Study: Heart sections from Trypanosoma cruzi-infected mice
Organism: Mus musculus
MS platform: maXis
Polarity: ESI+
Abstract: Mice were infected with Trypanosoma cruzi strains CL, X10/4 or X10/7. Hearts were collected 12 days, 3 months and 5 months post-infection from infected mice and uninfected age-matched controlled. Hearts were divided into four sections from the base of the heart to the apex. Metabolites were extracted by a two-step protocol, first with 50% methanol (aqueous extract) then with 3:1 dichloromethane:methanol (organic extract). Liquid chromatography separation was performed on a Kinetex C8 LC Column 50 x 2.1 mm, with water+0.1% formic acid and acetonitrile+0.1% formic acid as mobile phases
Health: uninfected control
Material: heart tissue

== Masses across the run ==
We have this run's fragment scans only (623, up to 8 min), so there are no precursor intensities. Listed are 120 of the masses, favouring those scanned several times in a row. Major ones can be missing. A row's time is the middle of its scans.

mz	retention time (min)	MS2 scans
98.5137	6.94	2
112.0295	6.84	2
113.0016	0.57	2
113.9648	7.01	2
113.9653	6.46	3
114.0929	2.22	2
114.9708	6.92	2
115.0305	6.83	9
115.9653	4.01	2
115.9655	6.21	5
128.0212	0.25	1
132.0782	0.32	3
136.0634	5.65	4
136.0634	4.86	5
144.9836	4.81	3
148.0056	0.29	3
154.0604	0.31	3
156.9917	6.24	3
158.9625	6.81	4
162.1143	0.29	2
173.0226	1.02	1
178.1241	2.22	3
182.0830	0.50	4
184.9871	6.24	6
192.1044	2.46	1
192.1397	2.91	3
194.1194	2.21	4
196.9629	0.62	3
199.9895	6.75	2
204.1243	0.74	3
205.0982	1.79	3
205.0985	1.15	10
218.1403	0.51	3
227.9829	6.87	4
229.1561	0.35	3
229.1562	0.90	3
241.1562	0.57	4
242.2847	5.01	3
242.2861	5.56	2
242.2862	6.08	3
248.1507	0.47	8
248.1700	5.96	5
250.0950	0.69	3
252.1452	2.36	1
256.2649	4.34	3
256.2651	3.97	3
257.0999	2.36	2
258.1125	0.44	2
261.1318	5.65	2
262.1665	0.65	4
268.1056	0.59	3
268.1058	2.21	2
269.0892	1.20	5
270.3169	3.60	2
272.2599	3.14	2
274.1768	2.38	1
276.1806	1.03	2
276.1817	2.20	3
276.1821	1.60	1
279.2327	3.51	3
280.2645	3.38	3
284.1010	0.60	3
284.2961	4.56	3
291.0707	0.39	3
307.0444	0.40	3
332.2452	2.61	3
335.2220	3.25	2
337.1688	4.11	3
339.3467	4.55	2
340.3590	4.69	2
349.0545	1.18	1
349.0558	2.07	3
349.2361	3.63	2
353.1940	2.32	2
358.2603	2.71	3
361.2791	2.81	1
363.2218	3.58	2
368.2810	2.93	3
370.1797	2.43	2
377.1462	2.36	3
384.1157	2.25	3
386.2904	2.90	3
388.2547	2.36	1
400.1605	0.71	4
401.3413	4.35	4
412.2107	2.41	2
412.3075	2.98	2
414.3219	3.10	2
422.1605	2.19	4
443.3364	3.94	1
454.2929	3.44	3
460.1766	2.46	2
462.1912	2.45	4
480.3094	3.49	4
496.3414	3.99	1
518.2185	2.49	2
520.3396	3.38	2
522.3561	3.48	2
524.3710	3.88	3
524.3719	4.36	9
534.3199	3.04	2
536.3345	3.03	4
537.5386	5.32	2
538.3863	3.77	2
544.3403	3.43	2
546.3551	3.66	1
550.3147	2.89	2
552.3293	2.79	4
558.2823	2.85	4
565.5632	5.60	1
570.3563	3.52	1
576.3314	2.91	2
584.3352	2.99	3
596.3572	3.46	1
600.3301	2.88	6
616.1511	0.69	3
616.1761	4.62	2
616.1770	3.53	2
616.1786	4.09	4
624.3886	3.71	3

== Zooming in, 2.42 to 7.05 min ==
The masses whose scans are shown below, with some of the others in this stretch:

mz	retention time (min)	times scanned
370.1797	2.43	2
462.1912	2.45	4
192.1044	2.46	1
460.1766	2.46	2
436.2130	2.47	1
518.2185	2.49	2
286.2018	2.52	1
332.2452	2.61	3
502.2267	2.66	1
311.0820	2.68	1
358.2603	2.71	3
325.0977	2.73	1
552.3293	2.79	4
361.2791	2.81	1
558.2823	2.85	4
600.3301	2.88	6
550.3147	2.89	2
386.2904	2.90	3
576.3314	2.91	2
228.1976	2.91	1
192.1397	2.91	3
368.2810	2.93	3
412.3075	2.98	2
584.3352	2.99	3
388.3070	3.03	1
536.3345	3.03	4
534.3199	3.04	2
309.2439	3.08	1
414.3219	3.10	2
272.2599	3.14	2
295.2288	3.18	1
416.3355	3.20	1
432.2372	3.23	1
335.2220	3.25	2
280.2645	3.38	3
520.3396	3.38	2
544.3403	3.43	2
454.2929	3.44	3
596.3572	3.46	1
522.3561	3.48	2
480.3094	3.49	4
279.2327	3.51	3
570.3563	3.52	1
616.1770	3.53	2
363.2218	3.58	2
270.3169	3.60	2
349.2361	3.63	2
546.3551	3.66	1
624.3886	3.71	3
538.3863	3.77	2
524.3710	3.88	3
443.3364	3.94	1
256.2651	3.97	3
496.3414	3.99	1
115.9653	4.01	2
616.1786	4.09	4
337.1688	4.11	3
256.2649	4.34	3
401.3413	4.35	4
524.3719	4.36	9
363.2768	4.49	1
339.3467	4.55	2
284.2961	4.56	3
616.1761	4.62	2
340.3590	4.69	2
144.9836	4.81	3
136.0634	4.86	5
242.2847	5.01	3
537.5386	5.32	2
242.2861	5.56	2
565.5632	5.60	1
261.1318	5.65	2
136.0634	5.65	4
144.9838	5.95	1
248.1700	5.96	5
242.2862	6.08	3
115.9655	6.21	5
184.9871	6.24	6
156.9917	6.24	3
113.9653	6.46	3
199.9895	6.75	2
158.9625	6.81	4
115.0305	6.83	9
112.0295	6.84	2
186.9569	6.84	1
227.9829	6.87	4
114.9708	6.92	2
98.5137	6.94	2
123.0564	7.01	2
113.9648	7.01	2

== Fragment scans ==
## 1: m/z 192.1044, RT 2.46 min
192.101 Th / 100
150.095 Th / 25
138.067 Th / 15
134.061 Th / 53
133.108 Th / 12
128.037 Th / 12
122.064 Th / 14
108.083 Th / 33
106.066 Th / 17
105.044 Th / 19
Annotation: The ion is C11H14NO2+. This scan alone may not settle the call. Estimated probability 0.91.
Peak assignments:
- 134.061 = C8H8NO+
- 108.083 = C7H10N+
- 106.066 = C7H8N+

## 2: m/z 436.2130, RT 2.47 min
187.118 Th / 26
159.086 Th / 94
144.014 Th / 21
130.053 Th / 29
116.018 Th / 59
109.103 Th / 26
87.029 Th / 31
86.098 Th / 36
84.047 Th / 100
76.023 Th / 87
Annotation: Likely formula C18H33N3O7S ([M+H]+, ion C18H34N3O7S+). Estimated probability 0.89. Class: Carboxylic acids and derivatives.
Peak assignments:
- 187.118 = C10H19OS+
- 159.086 = C8H15OS+
- 116.018 = C4H6NOS+
- 109.103 = C8H13+
- 86.098 = C5H12N+
- 84.047 = C4H6NO+
- 76.023 = C2H6NS+
Possible structures for C18H33N3O7S [M+H]+ (probability):
- NC(CCC(=O)NC(CSCCCCCCCCO)C(=O)NCC(=O)O)C(=O)O (in silico), p=7%
- CCCCCC(O)CCSCC(NC(=O)CCC(N)C(=O)O)C(=O)NCC(=O)O (in silico), p=3%
- none of these, p=90%

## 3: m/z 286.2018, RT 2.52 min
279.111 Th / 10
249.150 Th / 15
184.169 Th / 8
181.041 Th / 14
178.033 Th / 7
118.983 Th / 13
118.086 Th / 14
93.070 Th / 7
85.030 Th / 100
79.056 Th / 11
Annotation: The ion is C15H28NO4+. This scan alone may not settle the call. Estimated probability 0.91.
Peak assignments:
- 118.086 = C5H12NO2+
- 93.070 = C7H9+
- 85.030 = C4H5O2+
- 79.056 = C6H7+

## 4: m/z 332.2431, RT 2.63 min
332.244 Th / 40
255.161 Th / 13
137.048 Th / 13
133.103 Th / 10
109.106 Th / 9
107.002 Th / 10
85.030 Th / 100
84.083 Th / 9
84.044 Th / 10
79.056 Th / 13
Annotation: Tentative composition C17H34NO5+. Estimated probability 0.55.
Peak assignments:
- 332.244 = C17H34NO5+ (precursor)
- 255.161 = C14H23O4+
- 133.103 = C10H13+
- 85.030 = C4H5O2+
- 84.083 = C5H10N+
- 84.044 = C4H6NO+
- 79.056 = C6H7+

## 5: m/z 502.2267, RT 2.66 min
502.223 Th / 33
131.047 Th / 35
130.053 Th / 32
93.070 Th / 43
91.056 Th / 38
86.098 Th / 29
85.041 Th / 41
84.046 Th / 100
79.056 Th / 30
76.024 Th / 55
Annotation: Likely formula C22H35N3O8S ([M+H]+, ion C22H36N3O8S+). Estimated probability 0.70. Class: Carboxylic acids and derivatives. This scan alone may not settle the call.
Peak assignments:
- 502.223 = C22H36N3O8S+ (precursor)
- 131.047 = C4H7N2O3+
- 130.053 = C5H8NO3+
- 93.070 = C7H9+
- 91.056 = C7H7+
- 86.098 = C5H12N+
- 85.041 = C3H5N2O+
- 84.046 = C4H6NO+
- 79.056 = C6H7+
- 76.024 = C2H6NS+

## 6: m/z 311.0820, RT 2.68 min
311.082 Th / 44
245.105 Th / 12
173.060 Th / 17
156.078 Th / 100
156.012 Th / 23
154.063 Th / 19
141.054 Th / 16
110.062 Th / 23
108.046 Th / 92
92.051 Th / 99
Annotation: [M+H]+ of C12H14N4O4S, probably Sulfadimethoxine, COc1cc(NS(=O)(=O)c2ccc(N)cc2)nc(OC)n1. Estimated probability 0.76. Class: Benzene and substituted derivatives.
Peak assignments:
- 311.082 = C12H15N4O4S+ (precursor)
- 245.105 = C12H13N4O2+
- 156.078 = C6H10N3O2+ (*Nc1cc(OC)nc(OC)n1)
- 156.012 = C6H6NO2S+ (*S(=O)(=O)c1ccc(N)cc1)
- 154.063 = C6H8N3O2+ (*Nc1cc(OC)nc(OC)n1)
- 110.062 = C6H8NO+
- 108.046 = C6H6NO+
- 92.051 = C6H6N+ (*c1ccc(N)cc1)
Possible structures for C12H14N4O4S [M+H]+ (probability):
- Sulfadimethoxine, COc1cc(NS(=O)(=O)c2ccc(N)cc2)nc(OC)n1, p=76%
- sulphamoprine, COc1cc(OC)nc(NS(=O)(=O)c2ccc(N)cc2)n1, p=9%
- Sulfadoxine, COc1ncnc(NS(=O)(=O)c2ccc(N)cc2)c1OC, p=5%
- none of these, p=10%

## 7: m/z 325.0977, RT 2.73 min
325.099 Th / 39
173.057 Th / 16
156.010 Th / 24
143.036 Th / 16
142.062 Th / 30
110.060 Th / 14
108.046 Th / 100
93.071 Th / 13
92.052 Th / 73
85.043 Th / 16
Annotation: The ion is C13H17N4O4S+. Estimated probability 0.93. Class: Benzene and substituted derivatives. This scan alone may not settle the call.
Peak assignments:
- 325.099 = C13H17N4O4S+ (precursor)
- 173.057 = C6H9N2O4+
- 142.062 = C5H8N3O2+
- 108.046 = C6H6NO+
- 93.071 = C7H9+

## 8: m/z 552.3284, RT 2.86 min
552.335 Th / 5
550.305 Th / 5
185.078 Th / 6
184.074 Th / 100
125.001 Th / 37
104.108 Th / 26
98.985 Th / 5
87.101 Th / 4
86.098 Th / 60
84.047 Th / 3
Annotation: Tentatively the lipid PC 18:1;O (C26H50NO9P, [M+H]+). Estimated probability 0.74.
Peak assignments:
- 552.335 = C26H51NO9P+ (precursor)
- 184.074 = C5H15NO4P+
- 125.001 = C2H6O4P+
- 104.108 = C5H14NO+
- 98.985 = H4O4P+
- 86.098 = C5H12N+

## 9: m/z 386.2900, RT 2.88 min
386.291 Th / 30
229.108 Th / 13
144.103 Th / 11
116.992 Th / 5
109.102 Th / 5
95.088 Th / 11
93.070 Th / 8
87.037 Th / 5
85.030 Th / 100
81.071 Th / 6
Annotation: Tentative composition C21H40NO5+. Estimated probability 0.56. Class: Fatty Acyls.
Peak assignments:
- 386.291 = C21H40NO5+ (precursor)
- 229.108 = C11H17O5+
- 144.103 = C7H14NO2+
- 109.102 = C8H13+
- 95.088 = C7H11+
- 93.070 = C7H9+
- 85.030 = C4H5O2+
- 81.071 = C6H9+

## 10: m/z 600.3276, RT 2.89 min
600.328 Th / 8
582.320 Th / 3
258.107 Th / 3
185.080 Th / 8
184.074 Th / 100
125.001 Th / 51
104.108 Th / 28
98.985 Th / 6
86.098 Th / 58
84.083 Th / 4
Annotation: Likely formula C30H50NO9P ([M+H]+, ion C30H51NO9P+). Estimated probability 0.72. Class: Glycerophospholipids.
Peak assignments:
- 600.328 = C30H51NO9P+ (precursor)
- 184.074 = C5H15NO4P+
- 125.001 = C2H6O4P+
- 104.108 = C5H14NO+
- 98.985 = H4O4P+
- 86.098 = C5H12N+

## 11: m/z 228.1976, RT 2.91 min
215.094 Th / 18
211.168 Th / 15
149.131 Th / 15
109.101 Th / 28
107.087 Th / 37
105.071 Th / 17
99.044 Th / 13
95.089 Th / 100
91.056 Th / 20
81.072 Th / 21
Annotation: Tentative composition C13H26NO2+.

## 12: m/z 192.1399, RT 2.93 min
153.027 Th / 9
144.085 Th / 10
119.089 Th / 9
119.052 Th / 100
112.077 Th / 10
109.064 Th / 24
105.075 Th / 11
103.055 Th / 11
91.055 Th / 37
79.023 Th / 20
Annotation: [M+H]+ of C12H17NO; a weak lead is DEET, CCN(CC)C(=O)c1cccc(C)c1 or something close to it. Estimated probability 0.57. Class: Benzene and substituted derivatives.
Peak assignments:
- 119.052 = C8H7O+
- 112.077 = C6H10NO+
- 109.064 = C7H9O+
- 103.055 = C8H7+
- 91.055 = C7H7+
Possible structures for C12H17NO [M+H]+ (probability):
- DEET, CCN(CC)C(=O)c1cccc(C)c1, p=33%
- none of these, p=67%

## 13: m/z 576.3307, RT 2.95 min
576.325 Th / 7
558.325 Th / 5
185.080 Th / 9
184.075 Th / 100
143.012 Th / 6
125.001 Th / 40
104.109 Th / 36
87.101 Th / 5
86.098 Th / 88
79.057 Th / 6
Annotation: Likely formula C28H50NO9P ([M+H]+, ion C28H51NO9P+). Estimated probability 0.93. Class: Glycerophospholipids.
Peak assignments:
- 558.325 = C28H49NO8P+
- 143.012 = C2H8O5P+
- 125.001 = C2H6O4P+
- 104.109 = C5H14NO+
- 86.098 = C5H12N+

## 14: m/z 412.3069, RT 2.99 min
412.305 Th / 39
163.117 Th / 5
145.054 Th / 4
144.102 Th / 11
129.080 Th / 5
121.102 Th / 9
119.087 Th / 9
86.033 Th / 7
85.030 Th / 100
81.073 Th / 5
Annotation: Tentatively the lipid CAR 16:2;O (C23H41NO5, [M+H]+). Estimated probability 0.56.
Peak assignments:
- 412.305 = C23H42NO5+ (precursor)
- 144.102 = C7H14NO2+
- 121.102 = C9H13+
- 119.087 = C9H11+
- 85.030 = C4H5O2+

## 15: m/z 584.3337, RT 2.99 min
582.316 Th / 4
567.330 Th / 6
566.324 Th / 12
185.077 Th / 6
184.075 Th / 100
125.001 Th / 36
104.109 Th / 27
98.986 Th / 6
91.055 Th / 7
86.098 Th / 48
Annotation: Tentatively the lipid LPC 22:6;O (C30H50NO8P, [M+H]+). Estimated probability 0.58.
Peak assignments:
- 566.324 = C30H49NO7P+
- 184.075 = C5H15NO4P+
- 125.001 = C2H6O4P+
- 104.109 = C5H14NO+
- 98.986 = H4O4P+
- 91.055 = C7H7+
- 86.098 = C5H12N+

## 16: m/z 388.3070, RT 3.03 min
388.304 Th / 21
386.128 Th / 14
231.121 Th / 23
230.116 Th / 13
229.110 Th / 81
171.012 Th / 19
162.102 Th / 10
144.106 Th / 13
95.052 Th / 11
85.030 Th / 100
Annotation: Tentative composition C21H42NO5+. This scan alone may not settle the call.

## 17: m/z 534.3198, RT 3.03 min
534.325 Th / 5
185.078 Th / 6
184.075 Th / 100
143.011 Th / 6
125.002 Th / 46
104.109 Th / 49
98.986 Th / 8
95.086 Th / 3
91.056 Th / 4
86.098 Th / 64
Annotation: Tentatively the lipid PC 18:2 (C26H48NO8P, [M+H]+). Estimated probability 0.70.
Peak assignments:
- 534.325 = C26H49NO8P+ (precursor)
- 184.075 = C5H15NO4P+
- 143.011 = C2H8O5P+
- 125.002 = C2H6O4P+
- 104.109 = C5H14NO+
- 98.986 = H4O4P+
- 86.098 = C5H12N+

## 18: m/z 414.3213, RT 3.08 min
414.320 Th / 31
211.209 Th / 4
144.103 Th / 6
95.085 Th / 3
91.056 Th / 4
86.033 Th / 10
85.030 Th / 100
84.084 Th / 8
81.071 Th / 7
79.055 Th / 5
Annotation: Tentative composition C23H44NO5+. Estimated probability 0.87.
Peak assignments:
- 414.320 = C23H44NO5+ (precursor)
- 144.103 = C7H14NO2+
- 91.056 = C7H7+
- 85.030 = C4H5O2+
- 81.071 = C6H9+
- 79.055 = C6H7+

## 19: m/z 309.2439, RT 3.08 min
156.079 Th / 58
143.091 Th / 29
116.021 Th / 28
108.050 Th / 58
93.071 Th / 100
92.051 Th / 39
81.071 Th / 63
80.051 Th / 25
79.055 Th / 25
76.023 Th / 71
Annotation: Tentative composition C19H33O3+. This scan alone may not settle the call. Much of the strong signal is not assigned to this ion.

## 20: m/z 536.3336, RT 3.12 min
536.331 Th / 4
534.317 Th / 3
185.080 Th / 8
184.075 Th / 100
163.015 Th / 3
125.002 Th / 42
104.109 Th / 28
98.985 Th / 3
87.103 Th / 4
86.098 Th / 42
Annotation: Likely formula C26H50NO8P ([M+H]+, ion C26H51NO8P+). Estimated probability 0.97. Class: Glycerophospholipids.
Peak assignments:
- 184.075 = C5H15NO4P+
- 125.002 = C2H6O4P+
- 104.109 = C5H14NO+
- 86.098 = C5H12N+

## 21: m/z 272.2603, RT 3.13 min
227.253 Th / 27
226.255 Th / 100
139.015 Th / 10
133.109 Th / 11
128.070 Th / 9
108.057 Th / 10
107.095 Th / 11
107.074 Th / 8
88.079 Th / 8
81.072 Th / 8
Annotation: Tentative composition C16H34NO2+. Estimated probability 0.53.
Peak assignments:
- 226.255 = C15H32N+
- 81.072 = C6H9+
Possible structures for C16H33NO2 [M+H]+ (probability):
- 2-(tridecylamino)propanoic acid, CCCCCCCCCCCCCNC(C)C(=O)O, p=15%
- 2-(hexylamino)decanoic acid, CCCCCCCCC(NCCCCCC)C(=O)O, p=4%
- none of these, p=81%

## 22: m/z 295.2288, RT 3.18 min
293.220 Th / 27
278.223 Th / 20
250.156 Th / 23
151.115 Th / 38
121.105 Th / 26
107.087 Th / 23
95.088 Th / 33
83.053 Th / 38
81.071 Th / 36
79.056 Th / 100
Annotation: Tentative composition C18H31O3+. Estimated probability 0.57.
Peak assignments:
- 151.115 = C10H15O+
- 107.087 = C8H11+
- 95.088 = C7H11+
- 81.071 = C6H9+
- 79.056 = C6H7+

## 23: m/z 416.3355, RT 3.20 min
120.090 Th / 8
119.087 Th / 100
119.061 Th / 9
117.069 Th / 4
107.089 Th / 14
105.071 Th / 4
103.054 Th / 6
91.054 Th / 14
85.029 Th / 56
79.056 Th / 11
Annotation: Tentative composition C23H46NO5+. This scan alone may not settle the call. Estimated probability 0.70.
Peak assignments:
- 119.087 = C9H11+
- 103.054 = C8H7+
- 91.054 = C7H7+
- 85.029 = C4H5O2+
- 79.056 = C6H7+

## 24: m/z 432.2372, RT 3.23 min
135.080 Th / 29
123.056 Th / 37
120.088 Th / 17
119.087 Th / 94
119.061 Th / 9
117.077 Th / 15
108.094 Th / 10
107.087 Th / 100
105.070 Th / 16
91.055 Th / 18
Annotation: Tentative composition C24H34NO6+. Estimated probability 0.57.
Peak assignments:
- 135.080 = C9H11O+
- 119.087 = C9H11+
- 107.087 = C8H11+
- 105.070 = C8H9+
- 91.055 = C7H7+

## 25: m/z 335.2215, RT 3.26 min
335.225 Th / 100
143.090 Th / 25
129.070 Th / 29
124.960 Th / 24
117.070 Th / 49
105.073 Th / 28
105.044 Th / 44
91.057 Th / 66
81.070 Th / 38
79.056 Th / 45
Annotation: Tentative composition C20H31O4+. Much of the strong signal is not assigned to this ion.

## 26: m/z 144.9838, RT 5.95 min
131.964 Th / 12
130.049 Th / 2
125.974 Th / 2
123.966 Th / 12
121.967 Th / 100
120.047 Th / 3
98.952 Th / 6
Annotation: Tentative composition C5H2N2NaS+. This scan alone may not settle the call. Much of the strong signal is not assigned to this ion.

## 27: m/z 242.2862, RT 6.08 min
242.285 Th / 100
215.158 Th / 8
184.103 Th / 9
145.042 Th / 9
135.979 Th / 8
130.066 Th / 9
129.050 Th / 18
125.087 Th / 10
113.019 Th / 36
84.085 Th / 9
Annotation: Tentative composition C16H36N+. This scan alone may not settle the call.

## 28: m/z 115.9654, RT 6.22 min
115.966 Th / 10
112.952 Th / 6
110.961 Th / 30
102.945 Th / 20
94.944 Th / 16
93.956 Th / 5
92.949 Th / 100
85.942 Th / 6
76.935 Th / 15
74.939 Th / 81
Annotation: Reads as inorganic or metal-containing ion. Estimated probability 0.80.

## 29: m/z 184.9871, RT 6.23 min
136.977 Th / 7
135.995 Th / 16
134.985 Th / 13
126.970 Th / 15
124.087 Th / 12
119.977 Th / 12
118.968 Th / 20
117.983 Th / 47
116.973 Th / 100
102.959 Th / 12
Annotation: Reads as inorganic or metal-containing ion. Estimated probability 0.80.

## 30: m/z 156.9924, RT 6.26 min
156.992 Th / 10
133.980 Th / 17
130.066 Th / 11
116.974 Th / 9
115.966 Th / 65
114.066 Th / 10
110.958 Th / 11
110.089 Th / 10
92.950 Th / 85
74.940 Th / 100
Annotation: Reads as inorganic or metal-containing ion. Estimated probability 0.80.

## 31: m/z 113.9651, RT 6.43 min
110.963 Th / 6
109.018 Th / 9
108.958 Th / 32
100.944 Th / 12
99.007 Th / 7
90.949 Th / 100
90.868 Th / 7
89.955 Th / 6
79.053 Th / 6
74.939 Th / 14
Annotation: Reads as iron adduct ion (FeC2H4NO+). Estimated probability 0.96.

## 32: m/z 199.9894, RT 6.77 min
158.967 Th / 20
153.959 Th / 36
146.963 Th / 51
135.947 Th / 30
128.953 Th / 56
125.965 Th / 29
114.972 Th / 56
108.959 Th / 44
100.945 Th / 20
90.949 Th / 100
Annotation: Reads as inorganic or metal-containing ion. Estimated probability 0.80.

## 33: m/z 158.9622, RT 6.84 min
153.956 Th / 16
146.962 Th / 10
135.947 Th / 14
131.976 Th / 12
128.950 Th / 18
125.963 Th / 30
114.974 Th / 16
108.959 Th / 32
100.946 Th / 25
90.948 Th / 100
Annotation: Reads as salt cluster ion. Estimated probability 0.80.

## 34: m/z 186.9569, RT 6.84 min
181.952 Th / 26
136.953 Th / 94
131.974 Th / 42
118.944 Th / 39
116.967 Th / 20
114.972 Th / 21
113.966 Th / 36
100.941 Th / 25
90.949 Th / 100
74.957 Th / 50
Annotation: Reads as inorganic or metal-containing ion. This scan alone may not settle the call. Estimated probability 0.78.

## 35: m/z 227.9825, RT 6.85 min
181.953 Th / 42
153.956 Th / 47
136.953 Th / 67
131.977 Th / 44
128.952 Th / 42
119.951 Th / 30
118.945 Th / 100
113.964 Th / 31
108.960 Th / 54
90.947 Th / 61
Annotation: Reads as inorganic or metal-containing ion. Estimated probability 0.80.

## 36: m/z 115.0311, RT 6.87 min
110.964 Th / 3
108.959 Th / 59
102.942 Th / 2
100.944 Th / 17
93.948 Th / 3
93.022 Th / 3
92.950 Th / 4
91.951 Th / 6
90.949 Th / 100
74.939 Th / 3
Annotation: Reads as inorganic or metal-containing ion. Estimated probability 0.80.

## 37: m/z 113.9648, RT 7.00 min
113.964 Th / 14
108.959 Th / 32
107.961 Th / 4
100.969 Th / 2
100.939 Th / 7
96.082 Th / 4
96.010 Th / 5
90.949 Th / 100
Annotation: Reads as iron adduct ion (FeC2H4NO+). This scan alone may not settle the call. Estimated probability 0.94.

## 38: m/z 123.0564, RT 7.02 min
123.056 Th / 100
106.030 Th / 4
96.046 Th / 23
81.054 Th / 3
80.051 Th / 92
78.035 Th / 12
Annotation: [M+H]+ of C6H6N2O, probably Nicotinamide, NC(=O)c1cccnc1. This scan alone may not settle the call. Estimated probability 0.70.
Peak assignments:
- 123.056 = C6H7N2O+ (precursor)
- 96.046 = C5H6NO+
- 80.051 = C5H6N+
- 78.035 = C5H4N+
Possible structures for C6H6N2O [M+H]+ (probability):
- Nicotinamide, NC(=O)c1cccnc1, p=70%
- none of these, p=30%

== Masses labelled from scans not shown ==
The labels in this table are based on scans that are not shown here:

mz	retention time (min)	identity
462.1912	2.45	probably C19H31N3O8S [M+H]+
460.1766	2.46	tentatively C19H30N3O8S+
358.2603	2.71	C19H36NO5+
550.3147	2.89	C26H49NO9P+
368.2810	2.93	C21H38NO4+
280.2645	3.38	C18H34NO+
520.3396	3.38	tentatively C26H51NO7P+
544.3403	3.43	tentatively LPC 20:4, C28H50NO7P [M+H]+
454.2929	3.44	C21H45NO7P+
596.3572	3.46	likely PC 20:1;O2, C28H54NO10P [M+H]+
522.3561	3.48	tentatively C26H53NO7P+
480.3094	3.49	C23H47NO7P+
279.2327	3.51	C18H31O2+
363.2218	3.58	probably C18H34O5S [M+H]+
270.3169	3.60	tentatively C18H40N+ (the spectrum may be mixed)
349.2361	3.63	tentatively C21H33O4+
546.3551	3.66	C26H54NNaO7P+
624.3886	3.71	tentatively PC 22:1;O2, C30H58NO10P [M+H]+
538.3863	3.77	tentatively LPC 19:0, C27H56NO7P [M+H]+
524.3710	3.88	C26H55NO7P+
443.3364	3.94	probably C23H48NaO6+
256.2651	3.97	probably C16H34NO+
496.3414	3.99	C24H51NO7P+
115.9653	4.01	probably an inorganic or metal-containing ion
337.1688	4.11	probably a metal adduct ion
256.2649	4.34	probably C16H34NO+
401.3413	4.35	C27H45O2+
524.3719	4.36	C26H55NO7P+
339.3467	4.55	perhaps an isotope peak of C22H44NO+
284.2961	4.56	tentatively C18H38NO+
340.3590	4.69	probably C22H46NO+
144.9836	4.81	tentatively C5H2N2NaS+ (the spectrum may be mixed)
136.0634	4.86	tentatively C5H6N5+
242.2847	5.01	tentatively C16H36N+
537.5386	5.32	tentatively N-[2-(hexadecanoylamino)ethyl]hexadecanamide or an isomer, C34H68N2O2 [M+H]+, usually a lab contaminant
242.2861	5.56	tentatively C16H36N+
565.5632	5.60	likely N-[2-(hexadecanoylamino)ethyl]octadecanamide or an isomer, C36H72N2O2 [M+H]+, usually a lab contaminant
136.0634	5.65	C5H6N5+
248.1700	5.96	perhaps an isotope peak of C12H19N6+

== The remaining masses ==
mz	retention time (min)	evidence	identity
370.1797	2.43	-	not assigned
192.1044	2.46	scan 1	probably C11H14NO2+
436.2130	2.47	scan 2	probably C18H33N3O7S [M+H]+
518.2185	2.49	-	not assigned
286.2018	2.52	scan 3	probably C15H28NO4+
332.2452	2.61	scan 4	tentatively C17H34NO5+
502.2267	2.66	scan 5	probably C22H35N3O8S [M+H]+
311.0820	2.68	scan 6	likely Sulfadimethoxine, C12H14N4O4S [M+H]+, often an added standard
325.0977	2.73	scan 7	probably C13H17N4O4S+
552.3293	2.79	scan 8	tentatively PC 18:1;O, C26H50NO9P [M+H]+
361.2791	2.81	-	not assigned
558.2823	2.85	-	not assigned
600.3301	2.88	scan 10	probably C30H50NO9P [M+H]+
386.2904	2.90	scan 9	tentatively C21H40NO5+
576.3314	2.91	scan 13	probably C28H50NO9P [M+H]+
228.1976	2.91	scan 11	tentatively C13H26NO2+
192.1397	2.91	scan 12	tentatively DEET or an isomer, C12H17NO [M+H]+
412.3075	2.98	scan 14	tentatively CAR 16:2;O, C23H41NO5 [M+H]+
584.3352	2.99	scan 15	tentatively LPC 22:6;O, C30H50NO8P [M+H]+
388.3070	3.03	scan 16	tentatively C21H42NO5+
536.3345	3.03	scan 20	probably C26H50NO8P [M+H]+
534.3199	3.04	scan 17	tentatively PC 18:2, C26H48NO8P [M+H]+
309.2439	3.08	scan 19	tentatively C19H33O3+ (the spectrum may be mixed)
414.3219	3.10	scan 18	tentatively C23H44NO5+
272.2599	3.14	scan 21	tentatively C16H34NO2+
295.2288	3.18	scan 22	tentatively C18H31O3+
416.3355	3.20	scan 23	tentatively C23H46NO5+
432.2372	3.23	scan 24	tentatively C24H34NO6+
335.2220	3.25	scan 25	tentatively C20H31O4+ (the spectrum may be mixed)
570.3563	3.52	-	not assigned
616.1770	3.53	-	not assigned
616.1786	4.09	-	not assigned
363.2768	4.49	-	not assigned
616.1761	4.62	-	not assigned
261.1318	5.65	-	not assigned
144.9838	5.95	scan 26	tentatively C5H2N2NaS+ (the spectrum may be mixed)
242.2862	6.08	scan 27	tentatively C16H36N+
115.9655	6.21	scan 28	probably an inorganic or metal-containing ion
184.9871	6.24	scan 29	probably an inorganic or metal-containing ion
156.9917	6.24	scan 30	probably an inorganic or metal-containing ion
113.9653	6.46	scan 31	probably an iron adduct ion
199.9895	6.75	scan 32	probably an inorganic or metal-containing ion
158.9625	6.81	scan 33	probably a salt cluster ion
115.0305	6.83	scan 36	probably an inorganic or metal-containing ion
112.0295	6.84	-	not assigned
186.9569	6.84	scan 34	probably an inorganic or metal-containing ion
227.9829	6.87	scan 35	probably an inorganic or metal-containing ion
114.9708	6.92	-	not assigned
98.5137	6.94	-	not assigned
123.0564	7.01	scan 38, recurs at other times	likely Nicotinamide, C6H6N2O [M+H]+ (perhaps background, or a peak's tail)
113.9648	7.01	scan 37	probably an iron adduct ion